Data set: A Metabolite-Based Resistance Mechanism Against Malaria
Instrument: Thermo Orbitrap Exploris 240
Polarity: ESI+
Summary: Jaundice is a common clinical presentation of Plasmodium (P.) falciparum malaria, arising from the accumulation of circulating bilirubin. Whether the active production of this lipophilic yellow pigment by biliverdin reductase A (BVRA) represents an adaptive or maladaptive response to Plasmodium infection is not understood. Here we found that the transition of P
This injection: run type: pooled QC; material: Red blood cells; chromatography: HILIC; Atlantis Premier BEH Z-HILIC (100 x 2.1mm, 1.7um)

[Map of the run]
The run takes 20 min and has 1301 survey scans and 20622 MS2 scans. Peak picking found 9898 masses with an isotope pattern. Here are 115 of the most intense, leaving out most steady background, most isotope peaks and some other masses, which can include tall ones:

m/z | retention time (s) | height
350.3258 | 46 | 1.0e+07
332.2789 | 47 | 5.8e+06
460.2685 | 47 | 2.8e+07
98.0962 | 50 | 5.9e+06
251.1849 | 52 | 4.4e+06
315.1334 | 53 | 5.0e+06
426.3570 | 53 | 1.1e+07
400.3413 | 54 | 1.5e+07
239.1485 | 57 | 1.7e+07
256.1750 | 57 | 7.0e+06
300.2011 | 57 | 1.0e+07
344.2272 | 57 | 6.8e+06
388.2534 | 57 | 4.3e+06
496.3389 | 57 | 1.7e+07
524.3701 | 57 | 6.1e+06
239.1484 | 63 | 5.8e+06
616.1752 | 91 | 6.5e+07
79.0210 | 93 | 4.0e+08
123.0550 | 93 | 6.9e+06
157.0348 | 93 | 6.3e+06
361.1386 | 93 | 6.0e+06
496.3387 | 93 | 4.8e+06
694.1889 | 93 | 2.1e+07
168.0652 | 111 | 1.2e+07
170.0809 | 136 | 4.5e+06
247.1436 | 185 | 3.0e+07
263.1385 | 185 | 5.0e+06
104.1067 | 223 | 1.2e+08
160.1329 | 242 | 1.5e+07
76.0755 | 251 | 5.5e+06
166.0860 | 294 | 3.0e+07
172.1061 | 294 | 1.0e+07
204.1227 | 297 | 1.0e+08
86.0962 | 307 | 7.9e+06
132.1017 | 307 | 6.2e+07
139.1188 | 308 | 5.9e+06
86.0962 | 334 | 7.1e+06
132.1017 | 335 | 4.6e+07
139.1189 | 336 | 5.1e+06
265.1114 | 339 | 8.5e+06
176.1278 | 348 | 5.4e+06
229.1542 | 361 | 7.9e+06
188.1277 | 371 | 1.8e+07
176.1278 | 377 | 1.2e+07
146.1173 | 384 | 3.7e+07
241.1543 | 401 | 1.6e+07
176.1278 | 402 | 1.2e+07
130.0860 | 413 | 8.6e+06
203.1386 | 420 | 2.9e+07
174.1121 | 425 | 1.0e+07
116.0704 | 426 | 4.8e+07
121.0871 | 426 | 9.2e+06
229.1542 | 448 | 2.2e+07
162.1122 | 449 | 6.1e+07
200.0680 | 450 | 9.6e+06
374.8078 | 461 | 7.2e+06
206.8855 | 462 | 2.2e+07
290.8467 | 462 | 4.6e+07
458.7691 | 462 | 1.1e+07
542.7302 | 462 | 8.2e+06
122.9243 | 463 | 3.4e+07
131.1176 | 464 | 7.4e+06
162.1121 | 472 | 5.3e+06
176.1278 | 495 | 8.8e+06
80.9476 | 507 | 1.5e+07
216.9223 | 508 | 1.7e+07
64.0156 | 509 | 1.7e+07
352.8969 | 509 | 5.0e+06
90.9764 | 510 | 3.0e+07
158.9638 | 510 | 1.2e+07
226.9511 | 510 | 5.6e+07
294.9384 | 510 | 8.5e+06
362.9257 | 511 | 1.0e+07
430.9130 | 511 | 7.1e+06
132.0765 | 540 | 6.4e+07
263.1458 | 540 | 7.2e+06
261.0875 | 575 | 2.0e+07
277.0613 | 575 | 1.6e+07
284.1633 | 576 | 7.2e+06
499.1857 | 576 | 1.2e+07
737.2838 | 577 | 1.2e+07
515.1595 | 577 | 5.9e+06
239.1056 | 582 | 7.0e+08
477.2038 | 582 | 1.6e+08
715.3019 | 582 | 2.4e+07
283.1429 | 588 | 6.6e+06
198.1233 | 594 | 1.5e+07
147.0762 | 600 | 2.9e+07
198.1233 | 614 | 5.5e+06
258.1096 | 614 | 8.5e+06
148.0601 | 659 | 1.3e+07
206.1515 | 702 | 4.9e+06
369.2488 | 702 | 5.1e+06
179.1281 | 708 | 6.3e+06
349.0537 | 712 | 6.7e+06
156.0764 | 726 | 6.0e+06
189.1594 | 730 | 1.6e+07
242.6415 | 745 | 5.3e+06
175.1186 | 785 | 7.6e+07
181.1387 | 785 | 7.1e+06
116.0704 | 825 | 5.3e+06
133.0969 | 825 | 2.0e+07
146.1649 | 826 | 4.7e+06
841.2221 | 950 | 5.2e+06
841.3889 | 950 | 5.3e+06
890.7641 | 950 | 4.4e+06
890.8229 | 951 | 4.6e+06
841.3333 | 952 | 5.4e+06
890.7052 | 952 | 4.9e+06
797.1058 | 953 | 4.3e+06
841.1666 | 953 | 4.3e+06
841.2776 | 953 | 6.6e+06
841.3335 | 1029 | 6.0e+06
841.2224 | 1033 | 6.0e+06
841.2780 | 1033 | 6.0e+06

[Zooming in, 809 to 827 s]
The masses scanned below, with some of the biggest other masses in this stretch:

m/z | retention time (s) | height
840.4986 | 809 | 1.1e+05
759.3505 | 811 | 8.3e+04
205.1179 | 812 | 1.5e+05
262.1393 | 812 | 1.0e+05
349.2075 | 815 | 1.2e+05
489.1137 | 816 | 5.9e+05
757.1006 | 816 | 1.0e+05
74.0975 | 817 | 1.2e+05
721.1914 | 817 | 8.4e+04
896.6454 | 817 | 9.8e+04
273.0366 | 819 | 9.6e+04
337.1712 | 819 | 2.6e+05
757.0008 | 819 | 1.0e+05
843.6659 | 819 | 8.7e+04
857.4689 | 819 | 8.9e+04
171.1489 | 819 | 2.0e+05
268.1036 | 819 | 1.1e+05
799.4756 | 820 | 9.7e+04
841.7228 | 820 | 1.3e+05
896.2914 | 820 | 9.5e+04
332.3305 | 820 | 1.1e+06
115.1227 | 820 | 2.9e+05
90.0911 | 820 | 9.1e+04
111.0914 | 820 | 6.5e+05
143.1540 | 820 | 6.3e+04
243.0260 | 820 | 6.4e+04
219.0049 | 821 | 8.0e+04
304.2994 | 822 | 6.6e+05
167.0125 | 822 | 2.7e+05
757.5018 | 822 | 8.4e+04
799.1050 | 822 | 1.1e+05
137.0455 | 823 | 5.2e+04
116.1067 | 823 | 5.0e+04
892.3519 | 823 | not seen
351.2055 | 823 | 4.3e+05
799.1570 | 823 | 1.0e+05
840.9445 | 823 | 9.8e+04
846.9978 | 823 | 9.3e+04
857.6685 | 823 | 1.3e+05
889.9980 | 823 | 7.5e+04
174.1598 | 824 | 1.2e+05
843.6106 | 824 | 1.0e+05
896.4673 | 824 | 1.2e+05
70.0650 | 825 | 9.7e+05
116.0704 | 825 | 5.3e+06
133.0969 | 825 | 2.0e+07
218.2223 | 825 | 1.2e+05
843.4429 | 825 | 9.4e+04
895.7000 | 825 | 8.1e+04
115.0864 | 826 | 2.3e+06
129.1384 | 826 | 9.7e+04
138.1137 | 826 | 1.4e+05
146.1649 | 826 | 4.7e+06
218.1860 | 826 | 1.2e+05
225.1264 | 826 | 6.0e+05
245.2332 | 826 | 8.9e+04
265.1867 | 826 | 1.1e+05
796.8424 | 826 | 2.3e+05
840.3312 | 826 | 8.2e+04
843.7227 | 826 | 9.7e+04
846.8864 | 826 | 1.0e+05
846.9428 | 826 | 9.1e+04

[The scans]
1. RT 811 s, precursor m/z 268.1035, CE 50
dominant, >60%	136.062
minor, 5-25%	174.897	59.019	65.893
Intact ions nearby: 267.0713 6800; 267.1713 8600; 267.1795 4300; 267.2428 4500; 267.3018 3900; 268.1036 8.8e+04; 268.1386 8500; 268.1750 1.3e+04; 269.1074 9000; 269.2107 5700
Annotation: The ion is C10H14N5O4+.
Possible structures for C10H13N5O4 [M+H]+ (probability): 2-(hydroxymethyl)-5-(2-imino-1H-purin-9-yl)oxolane-3,4-diol, N=c1nc2c(c[nH]1)ncn2C1OC(CO)C(O)C1O: 15% | Adenosine, Nc1ncnc2c1ncn2C1OC(CO)C(O)C1O: 6% | 2-(6-aminopurin-9-yl)oxane-3,4,5-triol, Nc1ncnc2c1ncn2C1OCC(O)C(O)C1O: 5% | not listed: 74%
Peak formulas, by exact mass: 136.062 C5H6N5+

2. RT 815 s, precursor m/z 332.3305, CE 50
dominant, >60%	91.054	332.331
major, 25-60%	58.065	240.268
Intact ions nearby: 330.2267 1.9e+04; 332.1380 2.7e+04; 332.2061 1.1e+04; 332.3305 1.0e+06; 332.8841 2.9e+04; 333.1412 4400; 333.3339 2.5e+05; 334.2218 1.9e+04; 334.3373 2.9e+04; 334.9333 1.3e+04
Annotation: The ion is C23H42N+. Class: Benzene and substituted derivatives.
Peak formulas, by exact mass: 58.065 C3H8N+ | 91.054 C7H7+ | 240.268 C16H34N+ | 332.331 C23H42N+ precursor

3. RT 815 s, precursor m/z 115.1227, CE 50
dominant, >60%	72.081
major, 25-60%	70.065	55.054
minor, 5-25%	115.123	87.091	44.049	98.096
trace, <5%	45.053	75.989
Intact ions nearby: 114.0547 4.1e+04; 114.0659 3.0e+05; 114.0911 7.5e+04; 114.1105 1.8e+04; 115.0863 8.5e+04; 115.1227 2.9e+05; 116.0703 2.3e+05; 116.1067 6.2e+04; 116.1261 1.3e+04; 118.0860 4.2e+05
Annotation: Likely formula C6H14N2 ([M+H]+, ion C6H15N2+).
Possible structures for C6H14N2 [M+H]+ (probability): 2,4,5-trimethylimidazolidine, CC1NC(C)C(C)N1: 5% | 2-methyl-1,3-diazepane, CC1NCCCCN1: 4% | N'-ethenylbutane-1,4-diamine, C=CNCCCCN: 4% | 2-(aziridin-1-yl)-2-methylpropan-1-amine, CC(C)(CN)N1CC1: 3% | not listed: 84%
Peak formulas, by exact mass: 44.049 C2H6N+ | 55.054 C4H7+ | 70.065 C4H8N+ | 72.081 C4H10N+ | 87.091 C4H11N2+ | 98.096 C6H12N+ | 115.123 C6H15N2+ precursor

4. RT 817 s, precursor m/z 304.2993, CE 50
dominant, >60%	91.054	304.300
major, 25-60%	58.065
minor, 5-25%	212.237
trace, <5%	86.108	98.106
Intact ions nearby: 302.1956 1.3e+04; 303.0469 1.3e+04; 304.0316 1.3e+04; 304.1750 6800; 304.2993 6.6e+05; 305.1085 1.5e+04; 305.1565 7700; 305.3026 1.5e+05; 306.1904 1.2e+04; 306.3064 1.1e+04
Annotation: The ion is C21H38N+. Class: Benzene and substituted derivatives.
Peak formulas, by exact mass: 58.065 C3H8N+ | 91.054 C7H7+ | 212.237 C14H30N+ | 304.300 C21H38N+ precursor

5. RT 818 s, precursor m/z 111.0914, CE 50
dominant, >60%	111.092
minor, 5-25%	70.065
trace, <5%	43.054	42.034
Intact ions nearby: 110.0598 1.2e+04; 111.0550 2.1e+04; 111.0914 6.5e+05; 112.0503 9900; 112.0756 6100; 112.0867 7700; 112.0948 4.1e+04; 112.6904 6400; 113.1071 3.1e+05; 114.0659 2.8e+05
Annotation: The ion is C6H11N2+.
Peak formulas, by exact mass: 42.034 C2H4N+ | 43.054 C3H7+ | 70.065 C4H8N+ | 111.092 C6H11N2+ precursor

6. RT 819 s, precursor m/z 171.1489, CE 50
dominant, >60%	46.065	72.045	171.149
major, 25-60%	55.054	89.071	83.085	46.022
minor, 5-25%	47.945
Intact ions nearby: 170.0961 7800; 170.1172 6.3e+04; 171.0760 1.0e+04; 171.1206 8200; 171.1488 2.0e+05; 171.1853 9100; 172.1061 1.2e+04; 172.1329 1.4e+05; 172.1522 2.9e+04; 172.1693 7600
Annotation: 3-Cyclohexyl-1,1-dimethylurea, CN(C)C(=O)NC1CCCCC1; C9H18N2O, [M+H]+. No standard was run. Class: Organic carbonic acids and derivatives.
Possible structures for C9H18N2O [M+H]+ (probability): 3-Cyclohexyl-1,1-dimethylurea, CN(C)C(=O)NC1CCCCC1: 92% | not listed: 8%
Peak formulas, by exact mass: 46.065 C2H8N+ | 55.054 C4H7+ | 72.045 C3H6NO+ | 83.085 C6H11+ (piece *C1CCCCC1) | 89.071 C3H9N2O+ | 171.149 C9H19N2O+ precursor

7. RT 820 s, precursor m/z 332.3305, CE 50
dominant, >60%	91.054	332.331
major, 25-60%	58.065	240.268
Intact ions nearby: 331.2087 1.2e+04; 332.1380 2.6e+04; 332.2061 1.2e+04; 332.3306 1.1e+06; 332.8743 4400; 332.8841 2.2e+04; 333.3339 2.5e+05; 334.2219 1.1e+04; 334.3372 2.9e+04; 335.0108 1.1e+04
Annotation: The ion is C23H42N+. Class: Benzene and substituted derivatives.
Peak formulas, by exact mass: 58.065 C3H8N+ | 91.054 C7H7+ | 240.268 C16H34N+ | 332.331 C23H42N+ precursor

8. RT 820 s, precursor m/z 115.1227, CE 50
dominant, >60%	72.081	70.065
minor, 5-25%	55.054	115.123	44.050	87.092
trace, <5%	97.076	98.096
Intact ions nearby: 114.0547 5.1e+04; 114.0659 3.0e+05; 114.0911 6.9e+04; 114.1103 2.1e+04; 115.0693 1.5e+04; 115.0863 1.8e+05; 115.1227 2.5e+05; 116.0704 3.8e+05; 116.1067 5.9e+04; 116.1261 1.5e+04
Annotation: Likely formula C6H14N2 ([M+H]+, ion C6H15N2+). Class: Organonitrogen compounds.
Peak formulas, by exact mass: 44.050 C2H6N+ | 55.054 C4H7+ | 70.065 C4H8N+ | 72.081 C4H10N+ | 87.092 C4H11N2+ | 98.096 C6H12N+ | 115.123 C6H15N2+ precursor

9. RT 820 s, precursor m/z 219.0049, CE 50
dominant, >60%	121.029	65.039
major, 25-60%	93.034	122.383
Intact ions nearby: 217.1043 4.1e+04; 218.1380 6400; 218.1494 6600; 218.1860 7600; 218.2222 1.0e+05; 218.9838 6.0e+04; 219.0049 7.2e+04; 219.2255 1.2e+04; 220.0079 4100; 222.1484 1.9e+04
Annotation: The ion is C7H8O6P+.
Peak formulas, by exact mass: 65.039 C5H5+ | 93.034 C6H5O+ | 121.029 C7H5O2+

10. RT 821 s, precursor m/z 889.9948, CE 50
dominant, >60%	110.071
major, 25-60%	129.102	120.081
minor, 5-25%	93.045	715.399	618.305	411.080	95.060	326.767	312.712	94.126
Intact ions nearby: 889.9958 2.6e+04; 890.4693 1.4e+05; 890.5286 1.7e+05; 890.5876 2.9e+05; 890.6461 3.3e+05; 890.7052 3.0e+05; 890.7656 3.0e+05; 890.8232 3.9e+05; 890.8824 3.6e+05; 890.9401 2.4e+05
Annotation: Small ions: 129.102 C6H13N2O+, 120.081 C8H10N+, 110.071 C5H8N3+, 95.060 C5H7N2+, 93.045 C5H5N2+. Commonly read as 120.081 (phenylalanine immonium), 110.071 (histidine immonium), though other structures fit. The spectrum may be mixed.

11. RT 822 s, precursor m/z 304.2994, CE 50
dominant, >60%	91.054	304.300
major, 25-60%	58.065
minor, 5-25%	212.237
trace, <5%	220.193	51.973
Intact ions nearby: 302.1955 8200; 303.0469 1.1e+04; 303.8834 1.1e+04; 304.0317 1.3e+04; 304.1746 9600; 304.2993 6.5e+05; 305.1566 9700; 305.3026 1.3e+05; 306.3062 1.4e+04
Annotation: The ion is C21H38N+. Class: Benzene and substituted derivatives.
Peak formulas, by exact mass: 58.065 C3H8N+ | 91.054 C7H7+ | 212.237 C14H30N+ | 304.300 C21H38N+ precursor

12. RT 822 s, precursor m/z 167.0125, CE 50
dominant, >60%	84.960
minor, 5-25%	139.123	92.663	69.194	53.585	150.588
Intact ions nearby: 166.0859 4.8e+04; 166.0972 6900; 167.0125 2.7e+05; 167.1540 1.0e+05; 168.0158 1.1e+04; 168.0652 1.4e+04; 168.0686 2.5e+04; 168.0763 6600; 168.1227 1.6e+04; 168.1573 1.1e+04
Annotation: Probably not a sample metabolite as such: calcium adduct ion, CaC5H7N2O2+. A better scan would help confirm this.

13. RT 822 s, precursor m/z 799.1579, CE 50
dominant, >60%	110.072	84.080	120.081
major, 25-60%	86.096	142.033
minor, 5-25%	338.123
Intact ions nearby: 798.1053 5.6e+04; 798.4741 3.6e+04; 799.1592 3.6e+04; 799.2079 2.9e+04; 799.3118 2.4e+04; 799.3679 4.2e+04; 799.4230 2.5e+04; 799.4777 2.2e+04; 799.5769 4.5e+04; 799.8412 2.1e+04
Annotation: Small ions: 120.081 C8H10N+, 110.072 C5H8N3+, 86.096 C5H12N+, 84.080 C5H10N+. Commonly read as 120.081 (phenylalanine immonium), 110.072 (histidine immonium), 86.096 (leucine or isoleucine immonium), though other structures fit. The spectrum may be mixed.

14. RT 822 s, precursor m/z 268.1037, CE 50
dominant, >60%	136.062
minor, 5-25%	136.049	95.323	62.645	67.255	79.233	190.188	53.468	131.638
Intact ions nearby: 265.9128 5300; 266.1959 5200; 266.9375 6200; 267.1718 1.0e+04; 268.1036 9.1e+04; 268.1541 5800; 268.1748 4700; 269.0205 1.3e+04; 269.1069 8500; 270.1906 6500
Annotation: Best ion formula, uncertain: C10H14N5O4+.
Possible structures for C10H13N5O4 [M+H]+ (probability): 2-(hydroxymethyl)-5-(2-imino-1H-purin-9-yl)oxolane-3,4-diol, N=c1nc2c(c[nH]1)ncn2C1OC(CO)C(O)C1O: 20% | Adenosine, Nc1ncnc2c1ncn2C1OC(CO)C(O)C1O: 4% | 2-(6-aminopurin-9-yl)oxane-3,4,5-triol, Nc1ncnc2c1ncn2C1OCC(O)C(O)C1O: 4% | not listed: 72%
Peak formulas, by exact mass: 136.062 C5H6N5+

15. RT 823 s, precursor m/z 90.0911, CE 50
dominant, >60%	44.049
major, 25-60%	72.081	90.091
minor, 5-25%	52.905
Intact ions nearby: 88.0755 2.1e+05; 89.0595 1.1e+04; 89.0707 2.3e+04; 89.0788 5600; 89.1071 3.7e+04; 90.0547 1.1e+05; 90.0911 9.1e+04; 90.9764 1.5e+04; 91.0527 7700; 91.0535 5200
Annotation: Likely formula C4H11NO ([M+H]+, ion C4H12NO+). Class: Organonitrogen compounds. The spectrum may be mixed.
Possible structures for C4H11NO [M+H]+ (probability): Dimethylethanolamine, CN(C)CCO: 41% | 2-(ethylamino)ethanol, CCNCCO: 7% | not listed: 52%
Peak formulas, by exact mass: 44.049 C2H6N+ | 72.081 C4H10N+ | 90.091 C4H12NO+ precursor

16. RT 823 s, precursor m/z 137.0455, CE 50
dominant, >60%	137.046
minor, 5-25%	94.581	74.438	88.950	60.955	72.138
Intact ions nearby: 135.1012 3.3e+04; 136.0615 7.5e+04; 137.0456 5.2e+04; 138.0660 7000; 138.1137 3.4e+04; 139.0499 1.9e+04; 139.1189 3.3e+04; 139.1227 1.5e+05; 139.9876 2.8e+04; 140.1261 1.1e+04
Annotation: Best ion formula, uncertain: C5H5N4O+. Possibly formed in the source.

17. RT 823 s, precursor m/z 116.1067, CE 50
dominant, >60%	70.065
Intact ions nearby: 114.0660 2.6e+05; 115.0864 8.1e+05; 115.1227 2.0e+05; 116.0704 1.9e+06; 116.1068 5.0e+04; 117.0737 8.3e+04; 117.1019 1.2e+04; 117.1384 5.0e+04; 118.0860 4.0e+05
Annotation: The ion is C6H14NO+. The spectrum may be mixed.
Peak formulas, by exact mass: 70.065 C4H8N+

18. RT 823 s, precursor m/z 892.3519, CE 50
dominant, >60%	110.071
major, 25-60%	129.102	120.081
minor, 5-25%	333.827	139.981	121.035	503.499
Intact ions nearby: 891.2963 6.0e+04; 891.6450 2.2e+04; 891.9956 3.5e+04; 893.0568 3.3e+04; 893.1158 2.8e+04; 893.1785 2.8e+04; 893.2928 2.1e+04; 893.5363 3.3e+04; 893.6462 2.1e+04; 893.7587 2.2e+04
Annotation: Small ions: 129.102 C6H13N2O+, 110.071 C5H8N3+. Commonly read as 110.071 (histidine immonium), though other structures fit.

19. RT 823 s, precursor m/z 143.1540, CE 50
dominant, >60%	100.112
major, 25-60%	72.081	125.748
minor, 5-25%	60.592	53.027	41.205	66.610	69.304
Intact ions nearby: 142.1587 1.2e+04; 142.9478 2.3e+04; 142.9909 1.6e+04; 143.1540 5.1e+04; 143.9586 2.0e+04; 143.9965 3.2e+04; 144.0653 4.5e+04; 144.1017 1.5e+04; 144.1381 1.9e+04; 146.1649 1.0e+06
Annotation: The ion is C8H19N2+. The spectrum may be mixed.
Peak formulas, by exact mass: 72.081 C4H10N+ | 100.112 C6H14N+

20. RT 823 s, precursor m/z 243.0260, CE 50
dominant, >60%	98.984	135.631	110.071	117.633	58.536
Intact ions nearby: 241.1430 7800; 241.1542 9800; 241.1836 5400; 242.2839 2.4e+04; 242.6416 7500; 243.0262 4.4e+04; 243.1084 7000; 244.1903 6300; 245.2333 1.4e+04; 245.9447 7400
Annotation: The ion is C6H12O8P+. A better scan would help confirm this. Some main peaks are unassigned, so the spectrum may be mixed.

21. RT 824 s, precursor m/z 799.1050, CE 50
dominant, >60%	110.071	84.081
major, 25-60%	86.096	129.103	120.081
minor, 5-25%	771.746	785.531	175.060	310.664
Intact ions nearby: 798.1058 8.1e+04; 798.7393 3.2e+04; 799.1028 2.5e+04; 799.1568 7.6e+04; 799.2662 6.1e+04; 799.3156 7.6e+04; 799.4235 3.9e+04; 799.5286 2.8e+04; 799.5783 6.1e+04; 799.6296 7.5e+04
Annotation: Small ions: 120.081 C8H10N+, 110.071 C5H8N3+, 86.096 C5H12N+, 84.081 C5H10N+. Commonly read as 120.081 (phenylalanine immonium), 110.071 (histidine immonium), 86.096 (leucine or isoleucine immonium), though other structures fit. The spectrum may be mixed.

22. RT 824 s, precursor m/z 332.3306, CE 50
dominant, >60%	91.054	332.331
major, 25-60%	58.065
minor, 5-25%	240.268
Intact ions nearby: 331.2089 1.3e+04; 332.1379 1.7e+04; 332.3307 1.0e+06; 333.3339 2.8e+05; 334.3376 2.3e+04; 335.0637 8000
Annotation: Benzyl-dimethyl-tetradecylammonium, CCCCCCCCCCCCCC[N+](C)(C)Cc1ccccc1 or a close isomer (C23H42N, [M]+). Class: Benzene and substituted derivatives.
Peak formulas, by exact mass: 58.065 C3H8N+ | 91.054 C7H7+ | 240.268 C16H34N+ | 332.331 C23H42N+ precursor

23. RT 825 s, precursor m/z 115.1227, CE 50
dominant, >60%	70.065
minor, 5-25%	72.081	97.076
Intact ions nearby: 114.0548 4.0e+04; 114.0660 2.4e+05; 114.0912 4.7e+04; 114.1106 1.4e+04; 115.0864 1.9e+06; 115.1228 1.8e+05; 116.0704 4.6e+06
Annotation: Likely formula C6H14N2 ([M+H]+, ion C6H15N2+).
Peak formulas, by exact mass: 70.065 C4H8N+ | 72.081 C4H10N+

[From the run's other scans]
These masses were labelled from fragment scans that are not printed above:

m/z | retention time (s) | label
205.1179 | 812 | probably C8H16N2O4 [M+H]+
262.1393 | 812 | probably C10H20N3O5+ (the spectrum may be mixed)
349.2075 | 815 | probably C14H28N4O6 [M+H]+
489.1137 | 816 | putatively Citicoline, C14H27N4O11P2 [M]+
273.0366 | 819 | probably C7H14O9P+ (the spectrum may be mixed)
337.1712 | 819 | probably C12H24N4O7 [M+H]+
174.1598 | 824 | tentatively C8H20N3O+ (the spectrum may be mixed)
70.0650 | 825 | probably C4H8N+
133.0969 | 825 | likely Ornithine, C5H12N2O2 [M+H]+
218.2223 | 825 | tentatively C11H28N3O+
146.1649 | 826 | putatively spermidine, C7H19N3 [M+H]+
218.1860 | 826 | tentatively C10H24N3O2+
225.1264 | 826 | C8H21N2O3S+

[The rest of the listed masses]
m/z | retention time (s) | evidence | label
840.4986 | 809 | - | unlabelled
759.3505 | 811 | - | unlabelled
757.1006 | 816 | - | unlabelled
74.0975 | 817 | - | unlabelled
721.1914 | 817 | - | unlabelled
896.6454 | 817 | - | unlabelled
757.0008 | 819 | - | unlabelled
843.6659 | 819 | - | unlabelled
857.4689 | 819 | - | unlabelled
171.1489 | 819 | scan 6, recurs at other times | 3-Cyclohexyl-1,1-dimethylurea, C9H18N2O [M+H]+ (perhaps background, or a peak's tail)
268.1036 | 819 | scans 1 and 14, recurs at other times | C10H14N5O4+ (perhaps background, or a peak's tail)
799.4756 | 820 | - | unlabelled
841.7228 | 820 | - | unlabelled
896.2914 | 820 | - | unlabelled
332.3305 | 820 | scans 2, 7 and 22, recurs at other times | Benzyl-dimethyl-tetradecylammonium or an isomer, C23H42N [M]+, usually a lab contaminant (perhaps background, or a peak's tail)
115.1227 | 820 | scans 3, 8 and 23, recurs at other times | probably C6H14N2 [M+H]+ (perhaps background, or a peak's tail)
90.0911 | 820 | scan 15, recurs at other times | probably C4H11NO [M+H]+ (the spectrum may be mixed) (perhaps background, or a peak's tail)
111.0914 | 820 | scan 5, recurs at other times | C6H11N2+ (perhaps background, or a peak's tail)
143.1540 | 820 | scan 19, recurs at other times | C8H19N2+ (the spectrum may be mixed) (perhaps background, or a peak's tail)
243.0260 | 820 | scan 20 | probably C6H12O8P+ (the spectrum may be mixed)
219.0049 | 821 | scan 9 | C7H8O6P+
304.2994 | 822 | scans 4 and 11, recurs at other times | C21H38N+ (perhaps background, or a peak's tail)
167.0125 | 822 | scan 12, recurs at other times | probably a calcium adduct ion (perhaps background, or a peak's tail)
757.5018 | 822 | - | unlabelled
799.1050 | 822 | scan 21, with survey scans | probably an isotope peak of 797.1058
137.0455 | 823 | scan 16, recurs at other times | tentatively C5H5N4O+ (perhaps background, or a peak's tail)
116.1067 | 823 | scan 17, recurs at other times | C6H14NO+ (the spectrum may be mixed) (perhaps background, or a peak's tail)
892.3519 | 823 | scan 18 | unlabelled
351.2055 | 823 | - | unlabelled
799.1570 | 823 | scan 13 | unlabelled
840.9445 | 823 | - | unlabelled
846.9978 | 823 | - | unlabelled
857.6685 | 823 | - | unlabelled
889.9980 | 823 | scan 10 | unlabelled
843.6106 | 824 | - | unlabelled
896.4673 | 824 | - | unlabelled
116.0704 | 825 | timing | probably [M+H-NH3]+ of the molecule that gives 133.0969 (likely Ornithine)
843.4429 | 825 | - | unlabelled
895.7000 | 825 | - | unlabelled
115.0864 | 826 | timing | probably [M+H-H2O]+ of the molecule that gives 133.0969 (likely Ornithine)
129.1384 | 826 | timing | probably [M+H-NH3]+ of the molecule that gives 146.1649 (putatively spermidine)
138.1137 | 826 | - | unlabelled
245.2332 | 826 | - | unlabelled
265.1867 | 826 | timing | probably [2M+H]+ of the molecule that gives 133.0969 (likely Ornithine)
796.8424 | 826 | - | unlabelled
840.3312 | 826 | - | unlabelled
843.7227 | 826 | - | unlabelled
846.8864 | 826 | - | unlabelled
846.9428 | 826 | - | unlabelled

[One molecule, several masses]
- At 825 s, 4 masses probably come from one molecule, likely Ornithine (C5H12N2O2): 133.0969 [M+H]+, 115.0864 [M+H-H2O]+, 265.1867 [2M+H]+ and 116.0704 [M+H-NH3]+.
- At 826 s, 2 masses probably come from one molecule, putatively spermidine (C7H19N3): 146.1649 [M+H]+ and 129.1384 [M+H-NH3]+.